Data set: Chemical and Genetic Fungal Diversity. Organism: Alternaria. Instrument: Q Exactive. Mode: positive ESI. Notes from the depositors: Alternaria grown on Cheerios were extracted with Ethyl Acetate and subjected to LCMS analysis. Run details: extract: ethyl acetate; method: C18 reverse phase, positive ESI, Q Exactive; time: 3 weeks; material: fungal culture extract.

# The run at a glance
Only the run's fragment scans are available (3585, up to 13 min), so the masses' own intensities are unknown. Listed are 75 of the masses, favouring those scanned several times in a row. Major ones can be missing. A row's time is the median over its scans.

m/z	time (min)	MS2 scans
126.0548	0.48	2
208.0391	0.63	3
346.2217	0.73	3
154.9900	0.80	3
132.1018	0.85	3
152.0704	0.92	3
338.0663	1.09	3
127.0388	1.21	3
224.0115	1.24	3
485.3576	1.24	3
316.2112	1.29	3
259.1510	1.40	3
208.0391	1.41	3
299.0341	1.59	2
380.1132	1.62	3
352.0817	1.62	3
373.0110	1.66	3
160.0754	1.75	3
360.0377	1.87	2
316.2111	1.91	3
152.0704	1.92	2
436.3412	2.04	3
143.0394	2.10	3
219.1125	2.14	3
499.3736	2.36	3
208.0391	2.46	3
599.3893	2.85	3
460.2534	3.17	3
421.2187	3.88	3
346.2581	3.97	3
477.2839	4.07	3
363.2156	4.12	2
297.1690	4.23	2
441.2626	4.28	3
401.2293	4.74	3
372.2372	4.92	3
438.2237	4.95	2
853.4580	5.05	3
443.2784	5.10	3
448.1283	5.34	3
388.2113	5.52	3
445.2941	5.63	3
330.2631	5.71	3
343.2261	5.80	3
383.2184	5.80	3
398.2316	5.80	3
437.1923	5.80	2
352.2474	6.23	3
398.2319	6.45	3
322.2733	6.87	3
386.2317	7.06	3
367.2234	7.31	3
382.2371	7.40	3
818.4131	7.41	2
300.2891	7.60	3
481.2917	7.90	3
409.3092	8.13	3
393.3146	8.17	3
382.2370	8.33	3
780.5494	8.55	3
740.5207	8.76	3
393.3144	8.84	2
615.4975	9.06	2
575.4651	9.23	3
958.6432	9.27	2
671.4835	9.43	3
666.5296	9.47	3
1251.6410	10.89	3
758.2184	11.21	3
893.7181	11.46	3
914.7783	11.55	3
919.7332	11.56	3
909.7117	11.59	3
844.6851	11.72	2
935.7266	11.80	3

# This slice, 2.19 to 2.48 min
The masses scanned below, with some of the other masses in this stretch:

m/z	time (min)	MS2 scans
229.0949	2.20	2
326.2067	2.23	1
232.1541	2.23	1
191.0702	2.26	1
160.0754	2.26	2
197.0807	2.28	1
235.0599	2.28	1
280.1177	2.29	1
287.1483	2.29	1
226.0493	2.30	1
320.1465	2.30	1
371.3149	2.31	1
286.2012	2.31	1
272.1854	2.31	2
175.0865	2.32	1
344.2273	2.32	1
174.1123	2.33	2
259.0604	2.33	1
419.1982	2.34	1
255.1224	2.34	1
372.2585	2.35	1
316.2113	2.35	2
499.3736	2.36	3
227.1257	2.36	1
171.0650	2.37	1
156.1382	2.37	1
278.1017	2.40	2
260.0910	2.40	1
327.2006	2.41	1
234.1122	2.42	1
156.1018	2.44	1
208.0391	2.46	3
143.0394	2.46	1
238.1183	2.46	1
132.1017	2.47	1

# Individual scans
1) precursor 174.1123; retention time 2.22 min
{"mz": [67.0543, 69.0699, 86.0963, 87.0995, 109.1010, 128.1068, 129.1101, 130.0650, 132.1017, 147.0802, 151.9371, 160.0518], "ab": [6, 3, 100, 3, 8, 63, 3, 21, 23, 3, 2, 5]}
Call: Tentatively N-acetyl-l-leucine, CC(=O)NC(CC(C)C)C(=O)O or a related isomer (C8H15NO3, [M+H]+). Estimated probability 0.63. Likely class: Carboxylic acids and derivatives.
Fragment ions:
m/z 132.1017 C6H14NO2+ (loss of C2H2O)
m/z 128.1068 C7H14NO+ (loss of CH2O2)
m/z 86.0963 C5H12N+ (loss of C3H4O3)
m/z 67.0543 C5H7+ (loss of C3H9NO3)

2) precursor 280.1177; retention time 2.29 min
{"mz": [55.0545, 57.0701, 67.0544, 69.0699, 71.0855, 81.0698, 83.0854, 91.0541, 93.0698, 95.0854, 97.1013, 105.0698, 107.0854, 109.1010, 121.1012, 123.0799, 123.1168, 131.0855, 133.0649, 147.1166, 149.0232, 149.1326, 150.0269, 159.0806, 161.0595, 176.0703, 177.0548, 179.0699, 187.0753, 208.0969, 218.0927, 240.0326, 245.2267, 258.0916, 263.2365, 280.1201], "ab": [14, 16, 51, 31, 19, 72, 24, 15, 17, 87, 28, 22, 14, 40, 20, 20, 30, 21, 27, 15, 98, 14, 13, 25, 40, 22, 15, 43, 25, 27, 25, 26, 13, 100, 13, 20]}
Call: Tentative composition C14H18NO5+. Estimated probability 0.64.
Fragment ions:
m/z 280.1201 C14H18NO5+ (precursor)
m/z 218.0927 C13H14O3+•
m/z 208.0969 C11H14NO3+ (loss of C3H4O2)
m/z 187.0753 C12H11O2+ (loss of C2H7NO3)
m/z 179.0699 C10H11O3+ (loss of C4H7NO2)
m/z 177.0548 C10H9O3+ (loss of C4H9NO2)
m/z 176.0703 C10H10NO2+ (loss of C4H8O3)
m/z 161.0595 C10H9O2+ (loss of C4H9NO3)
m/z 159.0806 C11H11O+ (loss of C3H7NO4)
m/z 149.1326 C11H17+ (loss of C3HNO5)
m/z 149.0232 C8H5O3+ (loss of C6H13NO2)
m/z 147.1166 C11H15+ (loss of C3H3NO5)
m/z 133.0649 C9H9O+ (loss of C5H9NO4)
m/z 131.0855 C10H11+ (loss of C4H7NO5)
m/z 123.1168 C9H15+ (loss of C5H3NO5)
m/z 123.0799 C8H11O+ (loss of C6H7NO4)
m/z 109.1010 C8H13+ (loss of C6H5NO5)
m/z 107.0854 C8H11+ (loss of C6H7NO5)
m/z 105.0698 C8H9+ (loss of C6H9NO5)
m/z 97.1013 C7H13+ (loss of C7H5NO5)
m/z 95.0854 C7H11+ (loss of C7H7NO5)
m/z 93.0698 C7H9+ (loss of C7H9NO5)
m/z 91.0541 C7H7+ (loss of C7H11NO5)
m/z 83.0854 C6H11+ (loss of C8H7NO5)
m/z 81.0698 C6H9+ (loss of C8H9NO5)
m/z 71.0855 C5H11+
m/z 69.0699 C5H9+
m/z 67.0544 C5H7+
m/z 57.0701 C4H9+
m/z 55.0545 C4H7+
Chance of each structure for C14H17NO5 [M+H]+:
0.20 C=C1C(O)C2(C(=O)N1OC)C(=CCC)C=CC(=O)C2O
0.80 not listed

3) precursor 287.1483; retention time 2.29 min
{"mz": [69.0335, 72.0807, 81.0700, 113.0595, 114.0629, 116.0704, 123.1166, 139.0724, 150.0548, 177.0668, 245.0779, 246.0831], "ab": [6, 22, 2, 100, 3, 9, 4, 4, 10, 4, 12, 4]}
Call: Tentatively C=C(C)C(=O)OCCOCCOCCOC(=O)C(=C)C (C14H22O6, [M+H]+). Estimated probability 0.62.
Fragment ions:
m/z 123.1166 C9H15+ (loss of C5H8O6)
m/z 113.0595 C6H9O2+ (loss of C8H14O4)
m/z 69.0335 C4H5O+
Chance of each structure for C14H22O6 [M+H]+:
0.62 C=C(C)C(=O)OCCOCCOCCOC(=O)C(=C)C
0.38 not listed

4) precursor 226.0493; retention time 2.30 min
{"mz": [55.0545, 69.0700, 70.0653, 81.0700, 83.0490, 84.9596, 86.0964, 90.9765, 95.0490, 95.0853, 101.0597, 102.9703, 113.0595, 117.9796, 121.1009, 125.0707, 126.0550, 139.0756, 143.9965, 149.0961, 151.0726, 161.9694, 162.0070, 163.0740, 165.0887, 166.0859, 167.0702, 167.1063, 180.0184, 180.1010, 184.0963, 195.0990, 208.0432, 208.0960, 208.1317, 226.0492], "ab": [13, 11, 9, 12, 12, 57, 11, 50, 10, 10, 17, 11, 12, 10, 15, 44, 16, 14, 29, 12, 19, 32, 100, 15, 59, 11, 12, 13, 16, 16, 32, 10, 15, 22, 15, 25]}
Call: Low-mass fragments fit 113.0595 C6H9O2+, 101.0597 C5H9O2+, 95.0490 C6H7O+, 86.0964 C5H12N+, 83.0490 C5H7O+, 70.0653 C4H8N+, 69.0700 C5H9+, 55.0545 C4H7+.

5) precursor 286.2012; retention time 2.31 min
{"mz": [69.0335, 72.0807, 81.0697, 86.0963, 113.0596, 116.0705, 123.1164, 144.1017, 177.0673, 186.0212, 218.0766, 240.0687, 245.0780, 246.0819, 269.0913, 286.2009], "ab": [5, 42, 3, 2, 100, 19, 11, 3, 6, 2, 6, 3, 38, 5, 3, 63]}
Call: Ion formula C15H28NO4+; adduct and structure open. Estimated probability 0.98.
Fragment ions:
m/z 286.2009 C15H28NO4+ (precursor)
m/z 123.1164 C9H15+ (loss of C6H13NO4)
m/z 116.0705 C5H10NO2+ (loss of C10H18O2)
m/z 113.0596 C6H9O2+ (loss of C9H19NO2)
m/z 72.0807 C4H10N+
m/z 69.0335 C4H5O+

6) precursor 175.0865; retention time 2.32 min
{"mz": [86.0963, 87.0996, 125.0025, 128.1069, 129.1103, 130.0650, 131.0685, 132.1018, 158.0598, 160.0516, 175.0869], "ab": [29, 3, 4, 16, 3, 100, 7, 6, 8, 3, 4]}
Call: Tentatively indole-3-acetamide, NC(=O)Cc1c[nH]c2ccccc12 (C10H10N2O, [M+H]+). Estimated probability 0.65. Likely class: Indoles and derivatives.
Fragment ions:
m/z 175.0869 C10H11N2O+ (precursor)
m/z 158.0598 C10H8NO+ (loss of NH3)
m/z 130.0650 C9H8N+ (loss of CH3NO)
Chance of each structure for C10H10N2O [M+H]+:
0.65 indole-3-acetamide, NC(=O)Cc1c[nH]c2ccccc12
0.06 N-(1H-indol-3-ylmethyl)formamide, O=CNCc1c[nH]c2ccccc12
0.29 not listed

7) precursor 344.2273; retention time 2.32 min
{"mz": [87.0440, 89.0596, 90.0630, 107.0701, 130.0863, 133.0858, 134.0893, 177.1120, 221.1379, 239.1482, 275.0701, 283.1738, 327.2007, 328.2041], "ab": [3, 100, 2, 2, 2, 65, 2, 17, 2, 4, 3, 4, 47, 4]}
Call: heptaethylene glycol, OCCOCCOCCOCCOCCOCCOCCO; C14H30O8, [M+NH4]+. No standard was run. Estimated probability 0.96. Likely class: Organooxygen compounds.
Fragment ions:
m/z 327.2007 C14H31O8+ (loss of NH3)
m/z 177.1120 C8H17O4+
m/z 133.0858 C6H13O3+
m/z 89.0596 C4H9O2+
Chance of each structure for C14H30O8 [M+NH4]+:
0.96 heptaethylene glycol, OCCOCCOCCOCCOCCOCCOCCO
0.04 not listed

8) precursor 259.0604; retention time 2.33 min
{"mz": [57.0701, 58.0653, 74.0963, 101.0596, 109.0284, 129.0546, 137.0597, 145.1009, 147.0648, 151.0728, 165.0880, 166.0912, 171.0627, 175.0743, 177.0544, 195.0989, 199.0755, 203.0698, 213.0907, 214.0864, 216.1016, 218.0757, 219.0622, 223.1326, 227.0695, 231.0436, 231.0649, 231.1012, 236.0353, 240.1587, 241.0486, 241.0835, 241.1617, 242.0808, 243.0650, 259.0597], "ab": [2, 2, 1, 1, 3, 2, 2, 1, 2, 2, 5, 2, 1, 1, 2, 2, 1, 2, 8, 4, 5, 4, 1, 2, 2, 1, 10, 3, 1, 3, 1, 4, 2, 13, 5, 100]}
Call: Ion formula C14H11O5+; adduct and structure open. This scan alone may not settle the call.

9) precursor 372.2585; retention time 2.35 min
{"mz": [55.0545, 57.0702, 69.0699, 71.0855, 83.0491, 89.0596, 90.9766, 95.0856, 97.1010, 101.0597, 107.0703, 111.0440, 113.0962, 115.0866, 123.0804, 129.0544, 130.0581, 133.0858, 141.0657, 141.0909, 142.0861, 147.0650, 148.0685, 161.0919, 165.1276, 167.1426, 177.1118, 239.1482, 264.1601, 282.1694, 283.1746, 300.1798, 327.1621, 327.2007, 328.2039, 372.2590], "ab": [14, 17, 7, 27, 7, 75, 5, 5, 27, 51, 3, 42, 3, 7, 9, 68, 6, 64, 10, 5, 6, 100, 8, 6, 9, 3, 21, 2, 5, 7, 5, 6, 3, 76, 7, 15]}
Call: Tentative composition C16H38NO8+. Estimated probability 0.70. Likely class: Organooxygen compounds. This scan alone may not settle the call.
Fragment ions:
m/z 372.2590 C16H38NO8+ (precursor)
m/z 327.2007 C14H31O8+ (loss of C2H7N)
m/z 283.1746 C12H27O7+ (loss of C4H11NO)
m/z 177.1118 C8H17O4+
m/z 165.1276 C11H17O+
m/z 147.0650 C6H11O4+
m/z 141.0909 C8H13O2+
m/z 133.0858 C6H13O3+
m/z 129.0544 C6H9O3+
m/z 123.0804 C8H11O+
m/z 111.0440 C6H7O2+
m/z 101.0597 C5H9O2+
m/z 97.1010 C7H13+
m/z 95.0856 C7H11+
m/z 89.0596 C4H9O2+
m/z 83.0491 C5H7O+
m/z 71.0855 C5H11+
m/z 69.0699 C5H9+
m/z 57.0702 C4H9+
m/z 55.0545 C4H7+
Chance of each structure for C16H34O8 [M+NH4]+:
0.30 CCOCCOCCOCCOCCOCCOCCOCCO
0.70 not listed

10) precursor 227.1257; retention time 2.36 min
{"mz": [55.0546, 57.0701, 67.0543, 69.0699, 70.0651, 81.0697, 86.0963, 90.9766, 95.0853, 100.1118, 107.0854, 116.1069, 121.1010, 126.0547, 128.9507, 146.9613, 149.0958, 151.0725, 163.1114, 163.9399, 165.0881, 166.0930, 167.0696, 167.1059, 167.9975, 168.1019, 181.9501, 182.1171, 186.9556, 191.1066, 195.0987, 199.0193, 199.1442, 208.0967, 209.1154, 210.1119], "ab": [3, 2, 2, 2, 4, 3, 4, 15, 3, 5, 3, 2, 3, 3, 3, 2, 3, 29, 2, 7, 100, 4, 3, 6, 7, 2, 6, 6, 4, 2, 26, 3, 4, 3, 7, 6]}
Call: Precursor loses CH4O to 195.0987.

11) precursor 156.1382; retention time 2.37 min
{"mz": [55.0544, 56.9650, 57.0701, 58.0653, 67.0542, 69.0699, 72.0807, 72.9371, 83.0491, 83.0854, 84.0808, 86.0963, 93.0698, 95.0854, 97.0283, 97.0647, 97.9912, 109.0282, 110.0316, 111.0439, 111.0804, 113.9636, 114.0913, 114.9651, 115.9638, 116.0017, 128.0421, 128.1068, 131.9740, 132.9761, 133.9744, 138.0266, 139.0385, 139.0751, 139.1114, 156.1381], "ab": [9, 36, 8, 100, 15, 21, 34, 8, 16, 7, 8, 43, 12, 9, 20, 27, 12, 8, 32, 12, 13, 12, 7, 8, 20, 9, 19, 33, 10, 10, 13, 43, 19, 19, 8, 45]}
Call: Ion formula C9H18NO+; adduct and structure open. Estimated probability 0.98.
Fragment ions:
m/z 156.1381 C9H18NO+ (precursor)
m/z 139.1114 C9H15O+ (loss of NH3)
m/z 128.1068 C7H14NO+ (loss of C2H4)
m/z 114.0913 C6H12NO+ (loss of C3H6)
m/z 111.0804 C7H11O+ (loss of C2H7N)
m/z 97.0647 C6H9O+ (loss of C3H9N)
m/z 95.0854 C7H11+ (loss of C2H7NO)
m/z 93.0698 C7H9+
m/z 86.0963 C5H12N+ (loss of C4H6O)
m/z 84.0808 C5H10N+ (loss of C4H8O)
m/z 83.0854 C6H11+ (loss of C3H7NO)
m/z 83.0491 C5H7O+ (loss of C4H11N)
m/z 72.0807 C4H10N+ (loss of C5H8O)
m/z 69.0699 C5H9+ (loss of C4H9NO)
m/z 67.0542 C5H7+ (loss of C4H11NO)
m/z 58.0653 C3H8N+ (loss of C6H10O)
m/z 57.0701 C4H9+ (loss of C5H9NO)
m/z 55.0544 C4H7+ (loss of C5H11NO)
Chance of each structure for C9H17NO [M+H]+:
0.26 Triacetonamine, CC1(C)CC(=O)CC(C)(C)N1
0.74 not listed

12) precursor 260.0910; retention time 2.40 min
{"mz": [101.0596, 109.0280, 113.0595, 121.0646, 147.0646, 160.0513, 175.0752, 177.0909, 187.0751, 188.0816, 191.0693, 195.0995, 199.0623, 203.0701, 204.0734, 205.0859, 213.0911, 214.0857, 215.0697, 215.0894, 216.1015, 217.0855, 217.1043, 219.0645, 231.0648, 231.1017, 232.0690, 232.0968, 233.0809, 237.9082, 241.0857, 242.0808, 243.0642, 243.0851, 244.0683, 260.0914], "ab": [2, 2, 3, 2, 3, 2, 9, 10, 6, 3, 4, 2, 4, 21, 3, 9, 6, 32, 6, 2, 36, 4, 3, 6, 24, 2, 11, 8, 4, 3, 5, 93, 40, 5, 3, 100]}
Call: Ion C14H14NO4+, likely [M+H]+ of C14H13NO4; structure open. Estimated probability 0.75.
Fragment ions:
m/z 260.0914 C14H14NO4+ (precursor)
m/z 243.0642 C14H11O4+ (loss of NH3)
m/z 242.0808 C14H12NO3+ (loss of H2O)
m/z 233.0809 C13H13O4+ (loss of HCN)
m/z 232.0968 C13H14NO3+ (loss of CO)
m/z 231.0648 C13H11O4+ (loss of CH3N)
m/z 219.0645 C12H11O4+ (loss of C2H3N)
m/z 217.0855 C13H13O3+ (loss of HNCO)
m/z 216.1015 C13H14NO2+ (loss of CO2)
m/z 215.0697 C13H11O3+ (loss of CH3NO)
m/z 214.0857 C13H12NO2+ (loss of CH2O2)
m/z 205.0859 C12H13O3+ (loss of C2HNO)
m/z 203.0701 C12H11O3+ (loss of C2H3NO)
m/z 191.0693 C11H11O3+ (loss of C3H3NO)
m/z 187.0751 C12H11O2+ (loss of C2H3NO2)
m/z 177.0909 C11H13O2+ (loss of C3HNO2)
m/z 175.0752 C11H11O2+ (loss of C3H3NO2)

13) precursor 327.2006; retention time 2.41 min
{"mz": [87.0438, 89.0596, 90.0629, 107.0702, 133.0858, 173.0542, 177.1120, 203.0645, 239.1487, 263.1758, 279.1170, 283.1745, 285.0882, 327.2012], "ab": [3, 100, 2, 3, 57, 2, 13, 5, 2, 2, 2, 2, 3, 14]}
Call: heptaethylene glycol, OCCOCCOCCOCCOCCOCCOCCO; C14H30O8, [M+H]+. No standard was run. Estimated probability 0.97. Likely class: Organooxygen compounds.
Fragment ions:
m/z 327.2012 C14H31O8+ (precursor)
m/z 177.1120 C8H17O4+ (loss of C6H14O4)
m/z 133.0858 C6H13O3+ (loss of C8H18O5)
m/z 89.0596 C4H9O2+
Chance of each structure for C14H30O8 [M+H]+:
0.97 heptaethylene glycol, OCCOCCOCCOCCOCCOCCOCCO
0.03 not listed

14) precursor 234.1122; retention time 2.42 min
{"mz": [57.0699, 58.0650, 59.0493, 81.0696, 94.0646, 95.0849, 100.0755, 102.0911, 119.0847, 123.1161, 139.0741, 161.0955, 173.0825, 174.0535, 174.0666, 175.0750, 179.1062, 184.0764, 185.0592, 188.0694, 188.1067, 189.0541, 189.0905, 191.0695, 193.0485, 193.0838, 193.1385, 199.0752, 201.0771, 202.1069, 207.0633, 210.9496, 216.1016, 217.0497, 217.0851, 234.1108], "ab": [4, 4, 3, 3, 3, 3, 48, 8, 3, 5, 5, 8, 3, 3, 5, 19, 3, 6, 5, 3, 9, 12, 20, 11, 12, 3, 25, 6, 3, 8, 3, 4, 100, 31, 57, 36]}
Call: Ion formula C13H16NO3+; adduct and structure open. Estimated probability 0.98.
Fragment ions:
m/z 234.1108 C13H16NO3+ (precursor)
m/z 217.0851 C13H13O3+ (loss of NH3)
m/z 216.1016 C13H14NO2+ (loss of H2O)
m/z 199.0752 C13H11O2+ (loss of H2O + NH3)
m/z 191.0695 C11H11O3+ (loss of C2H5N)
m/z 189.0905 C12H13O2+ (loss of CH3NO)
m/z 189.0541 C11H9O3+ (loss of C2H7N)
m/z 188.1067 C12H14NO+ (loss of CH2O2)
m/z 185.0592 C12H9O2+
m/z 184.0764 C12H10NO+
m/z 175.0750 C11H11O2+ (loss of C2H5NO)
m/z 161.0955 C11H13O+ (loss of C2H3NO2)
m/z 102.0911 C5H12NO+ (loss of C8H4O2)
m/z 100.0755 C5H10NO+ (loss of C8H6O2)
m/z 58.0650 C3H8N+ (loss of C10H8O3)

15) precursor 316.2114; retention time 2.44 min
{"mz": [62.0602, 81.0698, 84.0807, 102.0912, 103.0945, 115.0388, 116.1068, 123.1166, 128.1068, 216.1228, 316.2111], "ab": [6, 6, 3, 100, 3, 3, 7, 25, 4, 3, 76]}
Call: Tentatively COC(=O)CCC(=O)OCCN1C(C)(C)CC(O)CC1(C)C or a related isomer (C16H29NO5, [M+H]+). Estimated probability 0.52. Likely class: Fatty Acyls.
Fragment ions:
m/z 316.2111 C16H30NO5+ (precursor)
m/z 123.1166 C9H15+ (loss of C7H15NO5)
m/z 116.1068 C6H14NO+
m/z 102.0912 C5H12NO+
m/z 81.0698 C6H9+
m/z 62.0602 C2H8NO+
Chance of each structure for C16H29NO5 [M+H]+:
0.21 COC(=O)CCC(=O)OCCN1C(C)(C)CC(O)CC1(C)C
0.06 C=C(CC(=O)OC)OOCCN1C(C)(C)CC(O)CC1(C)C
0.05 COC(=O)CCC(=O)OCCN1C(C)(C)CCC(O)C1(C)C
0.03 COC(=O)CCC(=O)OC1CC(C)(C)N(CCO)C(C)(C)C1 (in silico)
0.65 not listed

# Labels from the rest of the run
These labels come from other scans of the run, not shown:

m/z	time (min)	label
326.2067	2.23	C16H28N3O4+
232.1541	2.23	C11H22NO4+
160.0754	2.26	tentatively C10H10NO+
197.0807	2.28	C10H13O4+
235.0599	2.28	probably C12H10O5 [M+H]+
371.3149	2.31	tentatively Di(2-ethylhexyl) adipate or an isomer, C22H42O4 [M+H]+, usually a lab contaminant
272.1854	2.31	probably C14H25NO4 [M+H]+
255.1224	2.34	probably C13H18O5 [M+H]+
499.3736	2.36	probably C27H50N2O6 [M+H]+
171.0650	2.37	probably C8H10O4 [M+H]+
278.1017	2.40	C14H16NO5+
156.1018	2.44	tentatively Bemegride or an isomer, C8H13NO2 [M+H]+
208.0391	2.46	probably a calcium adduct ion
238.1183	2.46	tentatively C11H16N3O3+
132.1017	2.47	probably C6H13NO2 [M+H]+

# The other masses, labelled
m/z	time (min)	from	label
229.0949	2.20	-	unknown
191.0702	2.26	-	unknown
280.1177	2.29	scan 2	tentatively C14H18NO5+
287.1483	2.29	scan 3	tentatively C=C(C)C(=O)OCCOCCOCCOC(=O)C(=C)C, C14H22O6 [M+H]+, usually a lab contaminant
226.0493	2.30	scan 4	unknown
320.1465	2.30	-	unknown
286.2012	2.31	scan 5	C15H28NO4+
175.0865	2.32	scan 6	tentatively indole-3-acetamide, C10H10N2O [M+H]+
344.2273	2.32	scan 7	heptaethylene glycol, C14H30O8 [M+NH4]+, usually a lab contaminant
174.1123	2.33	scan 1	tentatively N-acetyl-l-leucine or an isomer, C8H15NO3 [M+H]+
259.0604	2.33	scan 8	probably C14H11O5+
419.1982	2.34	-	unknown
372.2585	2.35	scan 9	tentatively C16H38NO8+
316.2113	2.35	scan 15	tentatively COC(=O)CCC(=O)OCCN1C(C)(C)CC(O)CC1(C)C or an isomer, C16H29NO5 [M+H]+, usually a lab contaminant
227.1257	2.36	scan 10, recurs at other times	unknown (perhaps background, or a peak's tail)
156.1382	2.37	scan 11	C9H18NO+
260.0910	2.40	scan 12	probably C14H13NO4 [M+H]+
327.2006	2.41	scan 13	heptaethylene glycol, C14H30O8 [M+H]+, usually a lab contaminant
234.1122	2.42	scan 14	C13H16NO3+
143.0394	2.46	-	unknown